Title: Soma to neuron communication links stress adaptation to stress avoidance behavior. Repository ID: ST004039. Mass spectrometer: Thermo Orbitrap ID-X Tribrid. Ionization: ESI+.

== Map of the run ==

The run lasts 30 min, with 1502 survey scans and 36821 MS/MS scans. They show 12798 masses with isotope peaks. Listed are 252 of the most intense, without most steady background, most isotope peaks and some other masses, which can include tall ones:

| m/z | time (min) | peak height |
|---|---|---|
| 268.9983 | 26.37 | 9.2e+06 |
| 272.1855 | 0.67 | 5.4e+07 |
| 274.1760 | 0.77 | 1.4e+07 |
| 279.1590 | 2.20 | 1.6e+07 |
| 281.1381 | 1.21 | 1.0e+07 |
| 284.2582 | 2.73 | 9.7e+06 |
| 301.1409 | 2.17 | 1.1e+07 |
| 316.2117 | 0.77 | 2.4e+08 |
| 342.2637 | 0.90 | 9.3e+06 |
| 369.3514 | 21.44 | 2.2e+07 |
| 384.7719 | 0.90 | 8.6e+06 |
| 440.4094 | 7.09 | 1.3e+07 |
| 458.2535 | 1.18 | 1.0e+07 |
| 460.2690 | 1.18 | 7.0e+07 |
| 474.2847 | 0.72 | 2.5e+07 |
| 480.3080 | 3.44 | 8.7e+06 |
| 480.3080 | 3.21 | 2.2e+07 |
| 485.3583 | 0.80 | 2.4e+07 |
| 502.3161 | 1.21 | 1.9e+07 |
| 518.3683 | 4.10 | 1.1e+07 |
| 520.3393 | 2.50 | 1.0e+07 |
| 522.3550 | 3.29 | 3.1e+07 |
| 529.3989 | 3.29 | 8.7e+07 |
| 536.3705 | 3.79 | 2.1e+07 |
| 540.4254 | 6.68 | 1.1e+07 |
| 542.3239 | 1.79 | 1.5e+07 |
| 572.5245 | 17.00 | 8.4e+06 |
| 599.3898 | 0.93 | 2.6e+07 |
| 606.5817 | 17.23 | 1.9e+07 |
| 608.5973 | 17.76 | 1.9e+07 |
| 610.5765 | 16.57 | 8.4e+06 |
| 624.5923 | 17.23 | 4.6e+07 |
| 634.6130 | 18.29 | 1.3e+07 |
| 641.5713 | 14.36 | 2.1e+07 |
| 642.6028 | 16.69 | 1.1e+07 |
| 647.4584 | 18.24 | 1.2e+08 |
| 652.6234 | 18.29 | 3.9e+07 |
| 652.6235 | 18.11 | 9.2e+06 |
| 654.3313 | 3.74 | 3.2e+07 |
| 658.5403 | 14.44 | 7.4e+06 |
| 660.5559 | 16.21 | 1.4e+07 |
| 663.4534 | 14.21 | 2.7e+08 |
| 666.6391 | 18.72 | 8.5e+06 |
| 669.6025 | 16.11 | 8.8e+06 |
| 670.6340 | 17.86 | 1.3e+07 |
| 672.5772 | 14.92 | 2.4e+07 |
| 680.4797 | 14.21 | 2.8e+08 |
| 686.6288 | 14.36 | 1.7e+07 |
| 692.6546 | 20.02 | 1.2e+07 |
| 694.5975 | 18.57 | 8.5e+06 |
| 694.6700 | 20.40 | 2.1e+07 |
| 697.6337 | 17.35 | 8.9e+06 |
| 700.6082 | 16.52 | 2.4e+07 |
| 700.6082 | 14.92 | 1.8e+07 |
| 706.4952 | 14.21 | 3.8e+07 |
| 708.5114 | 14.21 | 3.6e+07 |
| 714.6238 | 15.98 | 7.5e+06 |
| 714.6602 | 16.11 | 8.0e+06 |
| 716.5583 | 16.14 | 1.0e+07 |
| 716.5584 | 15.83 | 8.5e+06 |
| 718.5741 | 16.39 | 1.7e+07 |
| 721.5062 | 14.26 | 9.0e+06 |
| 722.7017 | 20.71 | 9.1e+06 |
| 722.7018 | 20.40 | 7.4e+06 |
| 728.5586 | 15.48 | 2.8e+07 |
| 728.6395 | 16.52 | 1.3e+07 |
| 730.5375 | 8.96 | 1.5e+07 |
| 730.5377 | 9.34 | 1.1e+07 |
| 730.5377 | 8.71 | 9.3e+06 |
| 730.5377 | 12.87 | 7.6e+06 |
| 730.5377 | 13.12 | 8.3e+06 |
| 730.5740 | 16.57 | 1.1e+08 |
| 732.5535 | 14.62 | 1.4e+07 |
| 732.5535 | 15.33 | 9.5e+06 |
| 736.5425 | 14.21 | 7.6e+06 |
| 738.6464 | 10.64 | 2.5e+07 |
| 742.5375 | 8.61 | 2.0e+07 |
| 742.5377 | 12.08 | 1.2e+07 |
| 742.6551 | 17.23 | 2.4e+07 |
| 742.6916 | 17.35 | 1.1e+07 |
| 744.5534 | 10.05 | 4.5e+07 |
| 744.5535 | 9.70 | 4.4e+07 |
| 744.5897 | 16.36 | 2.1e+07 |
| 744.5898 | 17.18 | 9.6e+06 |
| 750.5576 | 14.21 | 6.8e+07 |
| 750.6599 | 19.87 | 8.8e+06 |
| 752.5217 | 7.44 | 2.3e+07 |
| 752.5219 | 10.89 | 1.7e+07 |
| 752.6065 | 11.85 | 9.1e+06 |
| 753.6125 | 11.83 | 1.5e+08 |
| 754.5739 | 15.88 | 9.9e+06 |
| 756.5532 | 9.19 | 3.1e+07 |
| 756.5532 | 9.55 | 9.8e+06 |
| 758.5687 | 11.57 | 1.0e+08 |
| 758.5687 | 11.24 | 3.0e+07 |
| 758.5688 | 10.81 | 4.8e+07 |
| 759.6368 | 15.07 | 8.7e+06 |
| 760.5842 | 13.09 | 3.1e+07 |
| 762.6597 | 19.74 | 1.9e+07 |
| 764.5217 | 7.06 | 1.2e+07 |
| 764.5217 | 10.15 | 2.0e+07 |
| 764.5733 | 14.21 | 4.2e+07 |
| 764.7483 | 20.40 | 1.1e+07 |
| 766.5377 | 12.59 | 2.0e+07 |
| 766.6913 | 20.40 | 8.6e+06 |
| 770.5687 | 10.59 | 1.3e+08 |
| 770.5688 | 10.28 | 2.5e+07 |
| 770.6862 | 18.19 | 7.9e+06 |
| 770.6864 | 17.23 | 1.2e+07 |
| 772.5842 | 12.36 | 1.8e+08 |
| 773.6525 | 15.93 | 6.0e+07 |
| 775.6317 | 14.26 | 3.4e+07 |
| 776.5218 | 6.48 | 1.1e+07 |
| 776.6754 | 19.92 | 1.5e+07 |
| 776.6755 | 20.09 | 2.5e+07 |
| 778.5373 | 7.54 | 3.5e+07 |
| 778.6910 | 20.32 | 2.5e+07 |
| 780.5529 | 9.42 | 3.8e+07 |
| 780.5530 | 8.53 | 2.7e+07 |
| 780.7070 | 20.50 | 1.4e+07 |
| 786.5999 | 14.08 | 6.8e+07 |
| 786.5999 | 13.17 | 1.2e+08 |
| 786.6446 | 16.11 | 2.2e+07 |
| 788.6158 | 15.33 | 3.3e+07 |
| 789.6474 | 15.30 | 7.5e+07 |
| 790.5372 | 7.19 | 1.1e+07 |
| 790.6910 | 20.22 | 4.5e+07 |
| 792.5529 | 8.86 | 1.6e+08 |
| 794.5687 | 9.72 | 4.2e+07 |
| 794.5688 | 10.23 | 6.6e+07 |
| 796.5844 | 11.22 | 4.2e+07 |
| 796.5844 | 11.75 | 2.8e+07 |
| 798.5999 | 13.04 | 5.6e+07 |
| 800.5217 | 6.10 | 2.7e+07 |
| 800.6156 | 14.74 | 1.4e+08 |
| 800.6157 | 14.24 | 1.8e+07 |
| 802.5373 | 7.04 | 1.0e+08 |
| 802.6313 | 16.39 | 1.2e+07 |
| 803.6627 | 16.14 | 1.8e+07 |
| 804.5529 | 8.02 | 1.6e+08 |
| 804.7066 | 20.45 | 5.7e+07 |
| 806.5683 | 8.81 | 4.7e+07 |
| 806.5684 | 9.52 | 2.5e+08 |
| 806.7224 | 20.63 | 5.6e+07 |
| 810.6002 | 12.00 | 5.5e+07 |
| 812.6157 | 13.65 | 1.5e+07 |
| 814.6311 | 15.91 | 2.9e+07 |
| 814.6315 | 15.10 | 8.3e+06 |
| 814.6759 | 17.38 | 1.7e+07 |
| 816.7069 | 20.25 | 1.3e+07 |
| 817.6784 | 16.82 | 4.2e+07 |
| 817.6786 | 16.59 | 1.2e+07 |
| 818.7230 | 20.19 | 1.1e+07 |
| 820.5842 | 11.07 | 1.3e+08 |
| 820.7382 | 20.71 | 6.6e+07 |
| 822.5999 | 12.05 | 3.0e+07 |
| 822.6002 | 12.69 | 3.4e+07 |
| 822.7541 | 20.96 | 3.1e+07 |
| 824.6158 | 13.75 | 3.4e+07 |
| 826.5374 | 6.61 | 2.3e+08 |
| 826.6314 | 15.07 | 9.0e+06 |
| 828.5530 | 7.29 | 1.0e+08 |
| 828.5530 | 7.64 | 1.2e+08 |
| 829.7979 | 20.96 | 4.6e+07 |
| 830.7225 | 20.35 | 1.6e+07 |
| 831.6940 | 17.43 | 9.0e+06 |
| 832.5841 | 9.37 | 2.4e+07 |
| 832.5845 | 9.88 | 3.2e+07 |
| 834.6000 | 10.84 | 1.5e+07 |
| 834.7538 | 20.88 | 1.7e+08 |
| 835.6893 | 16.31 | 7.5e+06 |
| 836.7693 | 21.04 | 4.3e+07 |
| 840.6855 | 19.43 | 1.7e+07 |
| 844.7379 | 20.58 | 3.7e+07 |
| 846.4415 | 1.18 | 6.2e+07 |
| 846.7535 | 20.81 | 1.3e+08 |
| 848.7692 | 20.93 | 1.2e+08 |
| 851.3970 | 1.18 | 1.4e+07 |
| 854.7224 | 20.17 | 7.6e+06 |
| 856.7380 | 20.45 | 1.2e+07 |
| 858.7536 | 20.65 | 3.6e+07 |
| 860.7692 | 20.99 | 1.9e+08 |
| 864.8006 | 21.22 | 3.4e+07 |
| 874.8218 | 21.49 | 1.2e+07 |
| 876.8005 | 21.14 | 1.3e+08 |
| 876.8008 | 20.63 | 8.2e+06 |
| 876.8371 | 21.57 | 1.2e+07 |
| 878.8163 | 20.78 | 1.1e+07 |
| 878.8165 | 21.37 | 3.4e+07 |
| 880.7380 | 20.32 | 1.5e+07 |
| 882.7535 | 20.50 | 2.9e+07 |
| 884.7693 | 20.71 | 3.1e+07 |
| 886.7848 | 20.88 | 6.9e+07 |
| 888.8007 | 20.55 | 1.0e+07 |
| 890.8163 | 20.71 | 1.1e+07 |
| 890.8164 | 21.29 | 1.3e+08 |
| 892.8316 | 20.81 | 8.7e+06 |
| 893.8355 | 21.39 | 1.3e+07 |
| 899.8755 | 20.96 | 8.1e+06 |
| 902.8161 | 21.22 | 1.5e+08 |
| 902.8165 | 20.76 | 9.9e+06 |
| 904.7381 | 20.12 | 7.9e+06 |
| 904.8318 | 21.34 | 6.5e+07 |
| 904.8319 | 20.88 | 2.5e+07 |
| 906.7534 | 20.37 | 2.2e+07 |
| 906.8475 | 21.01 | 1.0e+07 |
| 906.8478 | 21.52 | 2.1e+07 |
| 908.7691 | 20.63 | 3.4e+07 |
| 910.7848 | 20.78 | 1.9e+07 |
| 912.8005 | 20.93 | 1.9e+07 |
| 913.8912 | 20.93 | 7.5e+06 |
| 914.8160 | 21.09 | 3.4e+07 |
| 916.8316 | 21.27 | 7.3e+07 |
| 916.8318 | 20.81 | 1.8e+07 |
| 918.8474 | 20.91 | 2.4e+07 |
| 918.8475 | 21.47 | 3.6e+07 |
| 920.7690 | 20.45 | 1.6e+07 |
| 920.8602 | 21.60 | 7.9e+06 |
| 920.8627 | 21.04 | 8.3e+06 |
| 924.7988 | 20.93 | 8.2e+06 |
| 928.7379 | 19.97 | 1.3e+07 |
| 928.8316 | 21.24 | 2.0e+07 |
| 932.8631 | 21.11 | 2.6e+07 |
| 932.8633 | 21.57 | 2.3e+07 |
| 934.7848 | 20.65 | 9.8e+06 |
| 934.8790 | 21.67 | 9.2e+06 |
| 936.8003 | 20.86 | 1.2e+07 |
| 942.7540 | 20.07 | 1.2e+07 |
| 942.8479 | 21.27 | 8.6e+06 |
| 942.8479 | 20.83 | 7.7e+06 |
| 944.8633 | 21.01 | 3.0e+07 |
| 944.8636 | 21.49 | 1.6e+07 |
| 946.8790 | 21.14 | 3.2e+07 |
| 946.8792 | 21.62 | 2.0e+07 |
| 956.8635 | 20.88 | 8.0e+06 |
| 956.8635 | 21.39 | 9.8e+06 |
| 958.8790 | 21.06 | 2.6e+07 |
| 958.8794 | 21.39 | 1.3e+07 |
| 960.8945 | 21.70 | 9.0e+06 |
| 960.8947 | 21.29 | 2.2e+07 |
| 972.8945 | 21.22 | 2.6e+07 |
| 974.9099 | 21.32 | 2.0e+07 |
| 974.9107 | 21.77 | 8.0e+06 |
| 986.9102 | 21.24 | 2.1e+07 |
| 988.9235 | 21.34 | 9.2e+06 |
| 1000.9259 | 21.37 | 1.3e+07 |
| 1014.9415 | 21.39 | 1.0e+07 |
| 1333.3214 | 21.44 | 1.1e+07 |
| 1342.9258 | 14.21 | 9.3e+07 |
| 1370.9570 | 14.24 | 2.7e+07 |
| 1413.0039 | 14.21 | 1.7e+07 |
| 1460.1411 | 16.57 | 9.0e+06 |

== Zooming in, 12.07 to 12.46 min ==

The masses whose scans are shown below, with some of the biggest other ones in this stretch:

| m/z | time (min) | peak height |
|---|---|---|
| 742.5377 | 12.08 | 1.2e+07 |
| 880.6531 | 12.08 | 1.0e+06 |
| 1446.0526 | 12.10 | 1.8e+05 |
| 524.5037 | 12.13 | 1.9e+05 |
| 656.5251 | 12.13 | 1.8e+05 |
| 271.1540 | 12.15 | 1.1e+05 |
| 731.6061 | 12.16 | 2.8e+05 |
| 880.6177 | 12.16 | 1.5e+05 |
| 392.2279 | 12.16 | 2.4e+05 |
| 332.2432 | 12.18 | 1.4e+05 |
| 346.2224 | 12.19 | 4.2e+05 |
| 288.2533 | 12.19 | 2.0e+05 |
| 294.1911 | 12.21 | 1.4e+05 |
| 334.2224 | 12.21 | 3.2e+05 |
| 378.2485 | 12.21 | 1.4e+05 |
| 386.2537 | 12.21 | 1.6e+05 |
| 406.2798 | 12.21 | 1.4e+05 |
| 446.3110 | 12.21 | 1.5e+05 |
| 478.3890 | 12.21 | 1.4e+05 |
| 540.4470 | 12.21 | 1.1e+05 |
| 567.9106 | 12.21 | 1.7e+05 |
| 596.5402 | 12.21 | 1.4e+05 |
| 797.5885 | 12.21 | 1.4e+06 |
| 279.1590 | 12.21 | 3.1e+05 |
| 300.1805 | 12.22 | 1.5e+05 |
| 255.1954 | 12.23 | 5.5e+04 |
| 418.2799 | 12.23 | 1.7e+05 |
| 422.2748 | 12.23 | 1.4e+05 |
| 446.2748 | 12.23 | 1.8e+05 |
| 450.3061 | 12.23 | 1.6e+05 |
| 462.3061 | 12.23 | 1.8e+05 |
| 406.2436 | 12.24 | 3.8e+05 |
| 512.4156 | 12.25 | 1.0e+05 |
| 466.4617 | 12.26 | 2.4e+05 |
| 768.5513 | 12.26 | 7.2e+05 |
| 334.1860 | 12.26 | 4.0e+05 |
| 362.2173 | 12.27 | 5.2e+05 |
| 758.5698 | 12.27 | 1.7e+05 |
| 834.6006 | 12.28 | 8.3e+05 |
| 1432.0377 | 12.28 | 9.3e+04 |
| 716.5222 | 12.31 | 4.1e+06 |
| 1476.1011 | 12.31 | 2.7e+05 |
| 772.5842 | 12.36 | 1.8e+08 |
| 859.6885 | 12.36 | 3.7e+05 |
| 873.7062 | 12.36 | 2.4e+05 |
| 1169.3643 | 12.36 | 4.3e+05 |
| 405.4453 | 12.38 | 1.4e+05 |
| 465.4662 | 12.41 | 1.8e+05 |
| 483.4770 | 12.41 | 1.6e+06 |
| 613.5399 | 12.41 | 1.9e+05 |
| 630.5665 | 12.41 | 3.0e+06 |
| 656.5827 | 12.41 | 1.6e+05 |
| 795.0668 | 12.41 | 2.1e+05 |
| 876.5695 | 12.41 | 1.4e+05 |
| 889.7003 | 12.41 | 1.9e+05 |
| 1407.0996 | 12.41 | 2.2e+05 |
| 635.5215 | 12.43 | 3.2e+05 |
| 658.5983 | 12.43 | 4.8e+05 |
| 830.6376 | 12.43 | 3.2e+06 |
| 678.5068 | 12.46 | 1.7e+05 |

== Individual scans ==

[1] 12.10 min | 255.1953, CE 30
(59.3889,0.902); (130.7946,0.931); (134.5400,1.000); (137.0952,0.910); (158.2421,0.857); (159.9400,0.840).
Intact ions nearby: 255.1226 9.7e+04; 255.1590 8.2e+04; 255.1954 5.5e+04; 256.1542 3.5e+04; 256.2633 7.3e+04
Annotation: The ion is C15H27O3+. This scan alone may not settle the call. Much of the strong signal is not assigned to this ion. The spectrum may be mixed.

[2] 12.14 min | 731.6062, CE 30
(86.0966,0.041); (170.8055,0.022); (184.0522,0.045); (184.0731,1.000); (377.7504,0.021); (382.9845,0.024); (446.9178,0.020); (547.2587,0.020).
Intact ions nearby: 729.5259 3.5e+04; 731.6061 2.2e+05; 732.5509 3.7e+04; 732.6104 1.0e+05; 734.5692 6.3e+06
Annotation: Lipid: SM 36:1;O2 (C41H83N2O6P, [M+H]+). Only the total of carbons and double bonds is known.
Assigned peaks:
86.0966 = C5H12N+
184.0731 = C5H15NO4P+

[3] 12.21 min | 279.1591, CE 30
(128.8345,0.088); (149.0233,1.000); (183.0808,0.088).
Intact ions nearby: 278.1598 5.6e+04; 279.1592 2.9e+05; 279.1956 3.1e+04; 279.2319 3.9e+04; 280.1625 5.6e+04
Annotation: The ion is C16H23O4+. Estimated probability 0.95. Likely class: Benzene and substituted derivatives.
Ranked candidates for C16H22O4 [M+H]+:
0.26 Dibutyl phthalate, CCCCOC(=O)c1ccccc1C(=O)OCCCC
0.05 Diisobutyl phthalate, CC(C)COC(=O)c1ccccc1C(=O)OCC(C)C
0.04 Octyl hydrogen phthalate, CCCCCCCCOC(=O)c1ccccc1C(=O)O
0.65 other
Assigned peaks:
149.0233 = C8H5O3+
183.0808 = C13H11O+

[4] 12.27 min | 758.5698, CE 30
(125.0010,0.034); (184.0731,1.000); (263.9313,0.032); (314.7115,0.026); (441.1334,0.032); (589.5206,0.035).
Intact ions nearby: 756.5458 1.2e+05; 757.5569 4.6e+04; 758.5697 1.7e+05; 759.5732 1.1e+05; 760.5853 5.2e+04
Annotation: PC 34:2, C42H80NO8P, [M+H]+; phosphatidylcholine by its class-specific fragments.
Assigned peaks:
184.0731 = C5H15NO4P+

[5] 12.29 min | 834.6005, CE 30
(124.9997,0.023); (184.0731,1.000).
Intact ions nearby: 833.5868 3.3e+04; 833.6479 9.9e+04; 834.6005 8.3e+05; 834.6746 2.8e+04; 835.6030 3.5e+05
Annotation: Lipid PC 40:6 (C48H84NO8P, [M+H]+); chains and positions are not fixed. Estimated probability 0.98.
Assigned peaks:
184.0731 = C5H15NO4P+

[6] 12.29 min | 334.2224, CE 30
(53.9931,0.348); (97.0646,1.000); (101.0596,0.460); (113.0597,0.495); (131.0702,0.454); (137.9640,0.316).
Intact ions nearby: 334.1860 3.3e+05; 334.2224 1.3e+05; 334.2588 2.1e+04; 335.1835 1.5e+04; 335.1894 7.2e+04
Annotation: The ion is C16H32NO6+. Estimated probability 0.95.
Assigned peaks:
97.0646 = C6H9O+
101.0596 = C5H9O2+
113.0597 = C6H9O2+
131.0702 = C6H11O3+

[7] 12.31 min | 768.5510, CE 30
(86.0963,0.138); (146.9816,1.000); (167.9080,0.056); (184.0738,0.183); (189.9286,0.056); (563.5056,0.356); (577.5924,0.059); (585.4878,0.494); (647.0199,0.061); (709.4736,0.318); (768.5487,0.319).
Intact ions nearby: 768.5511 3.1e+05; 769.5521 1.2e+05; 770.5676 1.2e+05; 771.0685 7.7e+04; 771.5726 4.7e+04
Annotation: C41H80NNaO8P+; most likely C41H80NO8P as [M+Na]+. No structure assigned. Estimated probability 0.73. Likely class: Glycerophospholipids.
Assigned peaks:
86.0963 = C5H12N+
146.9816 = C2H5NaO4P+
563.5056 = C39H65NO+•
585.4878 = C38H65O4+
768.5487 = C41H80NNaO8P+ (precursor)

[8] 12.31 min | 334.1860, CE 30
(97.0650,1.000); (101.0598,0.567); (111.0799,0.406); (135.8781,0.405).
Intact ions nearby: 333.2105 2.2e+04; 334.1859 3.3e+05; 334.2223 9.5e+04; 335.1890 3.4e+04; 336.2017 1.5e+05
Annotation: Tentative composition C15H28NO7+. This scan alone may not settle the call. Estimated probability 0.87.
Assigned peaks:
97.0650 = C6H9O+
101.0598 = C5H9O2+
111.0799 = C7H11O+

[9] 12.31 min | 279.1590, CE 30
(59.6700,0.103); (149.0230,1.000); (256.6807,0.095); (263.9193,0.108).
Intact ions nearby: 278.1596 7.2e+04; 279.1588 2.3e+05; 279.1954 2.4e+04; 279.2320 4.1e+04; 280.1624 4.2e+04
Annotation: The ion is C16H23O4+. Estimated probability 0.98. Likely class: Benzene and substituted derivatives. This scan alone may not settle the call.
Ranked candidates for C16H22O4 [M+H]+:
0.29 Dibutyl phthalate, CCCCOC(=O)c1ccccc1C(=O)OCCCC
0.07 Diisobutyl phthalate, CC(C)COC(=O)c1ccccc1C(=O)OCC(C)C
0.05 Octyl hydrogen phthalate, CCCCCCCCOC(=O)c1ccccc1C(=O)O
0.59 other
Assigned peaks:
149.0230 = C8H5O3+

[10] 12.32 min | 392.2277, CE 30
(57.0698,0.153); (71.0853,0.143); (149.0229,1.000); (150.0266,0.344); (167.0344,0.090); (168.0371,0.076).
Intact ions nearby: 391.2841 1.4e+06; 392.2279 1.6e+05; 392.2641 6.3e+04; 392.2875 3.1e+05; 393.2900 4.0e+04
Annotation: Tentative composition C18H34NO8+. The call may need more than this one scan. Estimated probability 0.73. The spectrum may be mixed.
Assigned peaks:
57.0698 = C4H9+
71.0853 = C5H11+
149.0229 = C8H5O3+
167.0344 = C8H7O4+

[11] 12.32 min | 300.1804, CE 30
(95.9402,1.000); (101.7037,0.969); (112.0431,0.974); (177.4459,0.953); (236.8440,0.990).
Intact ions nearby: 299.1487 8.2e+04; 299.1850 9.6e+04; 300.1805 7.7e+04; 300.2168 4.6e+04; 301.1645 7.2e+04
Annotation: Tentative composition C15H26NO5+. Another ion of the same compound would help confirm this. Much of the strong signal is not assigned to this ion.

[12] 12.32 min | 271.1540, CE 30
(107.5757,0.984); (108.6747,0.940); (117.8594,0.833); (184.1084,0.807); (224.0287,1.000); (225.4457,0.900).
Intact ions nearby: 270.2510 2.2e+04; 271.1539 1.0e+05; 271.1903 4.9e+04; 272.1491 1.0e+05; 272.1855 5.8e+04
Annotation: Tentative composition C14H23O5+. Another ion of the same compound would help confirm this. Much of the strong signal is not assigned to this ion.

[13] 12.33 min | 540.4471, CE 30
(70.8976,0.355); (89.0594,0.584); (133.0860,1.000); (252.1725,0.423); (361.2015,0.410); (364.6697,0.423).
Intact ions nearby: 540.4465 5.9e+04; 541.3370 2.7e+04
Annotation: Tentative composition C28H62NO8+. This scan alone may not settle the call.

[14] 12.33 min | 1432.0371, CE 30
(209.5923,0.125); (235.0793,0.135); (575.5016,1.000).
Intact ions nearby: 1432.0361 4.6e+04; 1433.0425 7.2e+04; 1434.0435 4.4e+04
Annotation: Tentative composition C78H149N2O16P2+. Another ion of the same compound would help confirm this. Much of the strong signal is not assigned to this ion.

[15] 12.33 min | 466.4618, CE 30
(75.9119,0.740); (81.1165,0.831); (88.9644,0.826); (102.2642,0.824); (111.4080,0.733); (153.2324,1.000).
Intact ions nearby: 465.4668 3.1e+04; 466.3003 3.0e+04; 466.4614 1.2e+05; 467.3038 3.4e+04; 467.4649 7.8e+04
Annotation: Tentative composition C30H60NO2+. This scan alone may not settle the call. Much of the strong signal is not assigned to this ion.

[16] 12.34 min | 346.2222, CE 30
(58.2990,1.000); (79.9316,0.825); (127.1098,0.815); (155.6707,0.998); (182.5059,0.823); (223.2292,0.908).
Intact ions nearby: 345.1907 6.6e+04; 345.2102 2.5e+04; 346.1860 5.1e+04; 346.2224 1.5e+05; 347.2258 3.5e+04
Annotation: Tentative composition C17H32NO6+. This scan alone may not settle the call. Much of the strong signal is not assigned to this ion.

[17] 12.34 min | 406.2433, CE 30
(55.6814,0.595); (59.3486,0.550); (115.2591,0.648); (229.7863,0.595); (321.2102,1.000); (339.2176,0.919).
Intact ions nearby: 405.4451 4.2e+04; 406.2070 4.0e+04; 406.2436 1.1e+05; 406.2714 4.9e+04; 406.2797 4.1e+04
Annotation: Tentative composition C19H36NO8+. This scan alone may not settle the call. Much of the strong signal is not assigned to this ion. The spectrum may be mixed.

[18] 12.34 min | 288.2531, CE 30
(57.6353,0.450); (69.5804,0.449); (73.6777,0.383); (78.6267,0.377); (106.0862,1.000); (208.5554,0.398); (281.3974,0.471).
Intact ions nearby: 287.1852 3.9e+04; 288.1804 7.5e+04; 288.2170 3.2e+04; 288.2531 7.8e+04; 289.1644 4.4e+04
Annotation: The ion is C16H34NO3+. This scan alone may not settle the call. Much of the strong signal is not assigned to this ion. The spectrum may be mixed.

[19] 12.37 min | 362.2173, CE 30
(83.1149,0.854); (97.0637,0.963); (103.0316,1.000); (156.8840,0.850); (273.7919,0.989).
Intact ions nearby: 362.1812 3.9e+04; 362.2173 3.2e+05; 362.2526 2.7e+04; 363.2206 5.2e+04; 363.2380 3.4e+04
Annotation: Tentative composition C17H32NO7+. This scan alone may not settle the call. Much of the strong signal is not assigned to this ion.

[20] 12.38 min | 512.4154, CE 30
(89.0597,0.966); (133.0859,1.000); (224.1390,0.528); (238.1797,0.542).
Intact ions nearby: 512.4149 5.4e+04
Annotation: Tentative composition C26H58NO8+. Estimated probability 0.90. Likely class: Organooxygen compounds.
Assigned peaks:
89.0597 = C4H9O2+
133.0859 = C6H13O3+
238.1797 = C14H24NO2+

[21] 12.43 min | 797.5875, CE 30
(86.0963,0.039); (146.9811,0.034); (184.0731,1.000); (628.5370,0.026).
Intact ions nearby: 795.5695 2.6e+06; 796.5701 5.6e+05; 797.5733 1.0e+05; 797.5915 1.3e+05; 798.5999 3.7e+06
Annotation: Tentative composition C45H83NO8P+. The spectrum may be mixed.

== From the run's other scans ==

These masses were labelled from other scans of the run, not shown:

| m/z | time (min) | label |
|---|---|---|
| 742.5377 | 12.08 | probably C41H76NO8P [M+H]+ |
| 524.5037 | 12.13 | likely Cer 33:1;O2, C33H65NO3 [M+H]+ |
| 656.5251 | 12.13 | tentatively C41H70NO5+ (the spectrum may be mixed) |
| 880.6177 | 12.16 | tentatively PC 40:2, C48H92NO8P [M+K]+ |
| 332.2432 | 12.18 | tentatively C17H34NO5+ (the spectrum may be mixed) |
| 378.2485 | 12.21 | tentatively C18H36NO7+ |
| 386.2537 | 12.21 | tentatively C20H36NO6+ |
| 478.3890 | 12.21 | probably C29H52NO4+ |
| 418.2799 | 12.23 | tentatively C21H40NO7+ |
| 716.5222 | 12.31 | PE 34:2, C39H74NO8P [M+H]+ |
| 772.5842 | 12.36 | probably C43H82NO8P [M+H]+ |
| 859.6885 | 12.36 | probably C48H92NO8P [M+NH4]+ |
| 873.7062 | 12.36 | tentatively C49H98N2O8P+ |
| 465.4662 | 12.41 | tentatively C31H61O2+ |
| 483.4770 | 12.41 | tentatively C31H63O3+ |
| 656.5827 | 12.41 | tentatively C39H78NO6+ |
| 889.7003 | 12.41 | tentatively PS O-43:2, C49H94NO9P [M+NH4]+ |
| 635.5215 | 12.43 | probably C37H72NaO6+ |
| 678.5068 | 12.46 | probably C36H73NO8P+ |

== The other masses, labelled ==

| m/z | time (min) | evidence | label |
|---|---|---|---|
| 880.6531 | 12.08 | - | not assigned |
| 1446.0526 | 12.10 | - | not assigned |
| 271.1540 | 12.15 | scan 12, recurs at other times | tentatively C14H23O5+ (the spectrum may be mixed) (perhaps background, or a peak's tail) |
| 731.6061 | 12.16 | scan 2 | SM 36:1;O2, C41H83N2O6P [M+H]+ |
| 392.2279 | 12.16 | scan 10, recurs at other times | tentatively C18H34NO8+ (the spectrum may be mixed) (perhaps background, or a peak's tail) |
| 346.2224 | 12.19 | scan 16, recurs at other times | tentatively C17H32NO6+ (the spectrum may be mixed) (perhaps background, or a peak's tail) |
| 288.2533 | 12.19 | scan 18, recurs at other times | probably C16H34NO3+ (the spectrum may be mixed) (perhaps background, or a peak's tail) |
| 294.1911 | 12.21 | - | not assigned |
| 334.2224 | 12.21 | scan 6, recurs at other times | C16H32NO6+ (perhaps background, or a peak's tail) |
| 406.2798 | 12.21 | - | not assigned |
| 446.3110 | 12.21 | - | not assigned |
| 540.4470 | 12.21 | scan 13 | tentatively C28H62NO8+ |
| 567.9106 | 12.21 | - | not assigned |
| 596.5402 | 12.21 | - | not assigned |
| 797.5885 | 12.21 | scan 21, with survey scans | probably an isotope peak of 796.5853 |
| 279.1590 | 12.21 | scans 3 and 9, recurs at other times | C16H23O4+ (perhaps background, or a peak's tail) |
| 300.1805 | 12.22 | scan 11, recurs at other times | tentatively C15H26NO5+ (the spectrum may be mixed) (perhaps background, or a peak's tail) |
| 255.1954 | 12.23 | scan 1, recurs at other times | probably C15H27O3+ (the spectrum may be mixed) (perhaps background, or a peak's tail) |
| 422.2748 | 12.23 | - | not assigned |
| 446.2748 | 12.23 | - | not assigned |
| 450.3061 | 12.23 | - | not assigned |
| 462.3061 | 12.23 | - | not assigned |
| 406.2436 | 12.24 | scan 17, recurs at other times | tentatively C19H36NO8+ (the spectrum may be mixed) (perhaps background, or a peak's tail) |
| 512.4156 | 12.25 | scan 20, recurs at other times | tentatively C26H58NO8+ (perhaps background, or a peak's tail) |
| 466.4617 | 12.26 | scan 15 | tentatively C30H60NO2+ (the spectrum may be mixed) |
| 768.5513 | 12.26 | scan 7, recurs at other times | probably C41H80NO8P [M+Na]+ (perhaps background, or a peak's tail) |
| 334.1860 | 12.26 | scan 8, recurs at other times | tentatively C15H28NO7+ (perhaps background, or a peak's tail) |
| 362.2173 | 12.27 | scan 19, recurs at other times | tentatively C17H32NO7+ (the spectrum may be mixed) (perhaps background, or a peak's tail) |
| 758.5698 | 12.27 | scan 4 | PC 34:2, C42H80NO8P [M+H]+ |
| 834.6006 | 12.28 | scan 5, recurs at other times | PC 40:6, C48H84NO8P [M+H]+ (perhaps background, or a peak's tail) |
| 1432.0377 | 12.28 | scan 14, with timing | probably [2M+H]+ of the molecule that gives 716.5222 (PE 34:2) |
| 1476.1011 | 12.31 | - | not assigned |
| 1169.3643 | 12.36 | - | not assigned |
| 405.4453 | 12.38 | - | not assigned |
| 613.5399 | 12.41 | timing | probably [M+H]+ of the molecule that gives 635.5215 (C37H72O6) |
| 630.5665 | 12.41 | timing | probably [M+NH4]+ of the molecule that gives 635.5215 (C37H72O6) |
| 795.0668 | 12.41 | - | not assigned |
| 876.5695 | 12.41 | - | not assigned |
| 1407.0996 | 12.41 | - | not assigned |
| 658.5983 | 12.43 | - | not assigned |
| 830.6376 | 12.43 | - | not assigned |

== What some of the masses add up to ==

- At 12.31 min, 2 masses probably come from one molecule, PE 34:2 (C39H74NO8P): 716.5222 [M+H]+ and 1432.0377 [2M+H]+.
- At 12.43 min, 3 masses probably come from one molecule, C37H72O6: 635.5215 [M+Na]+, 613.5399 [M+H]+ and 630.5665 [M+NH4]+.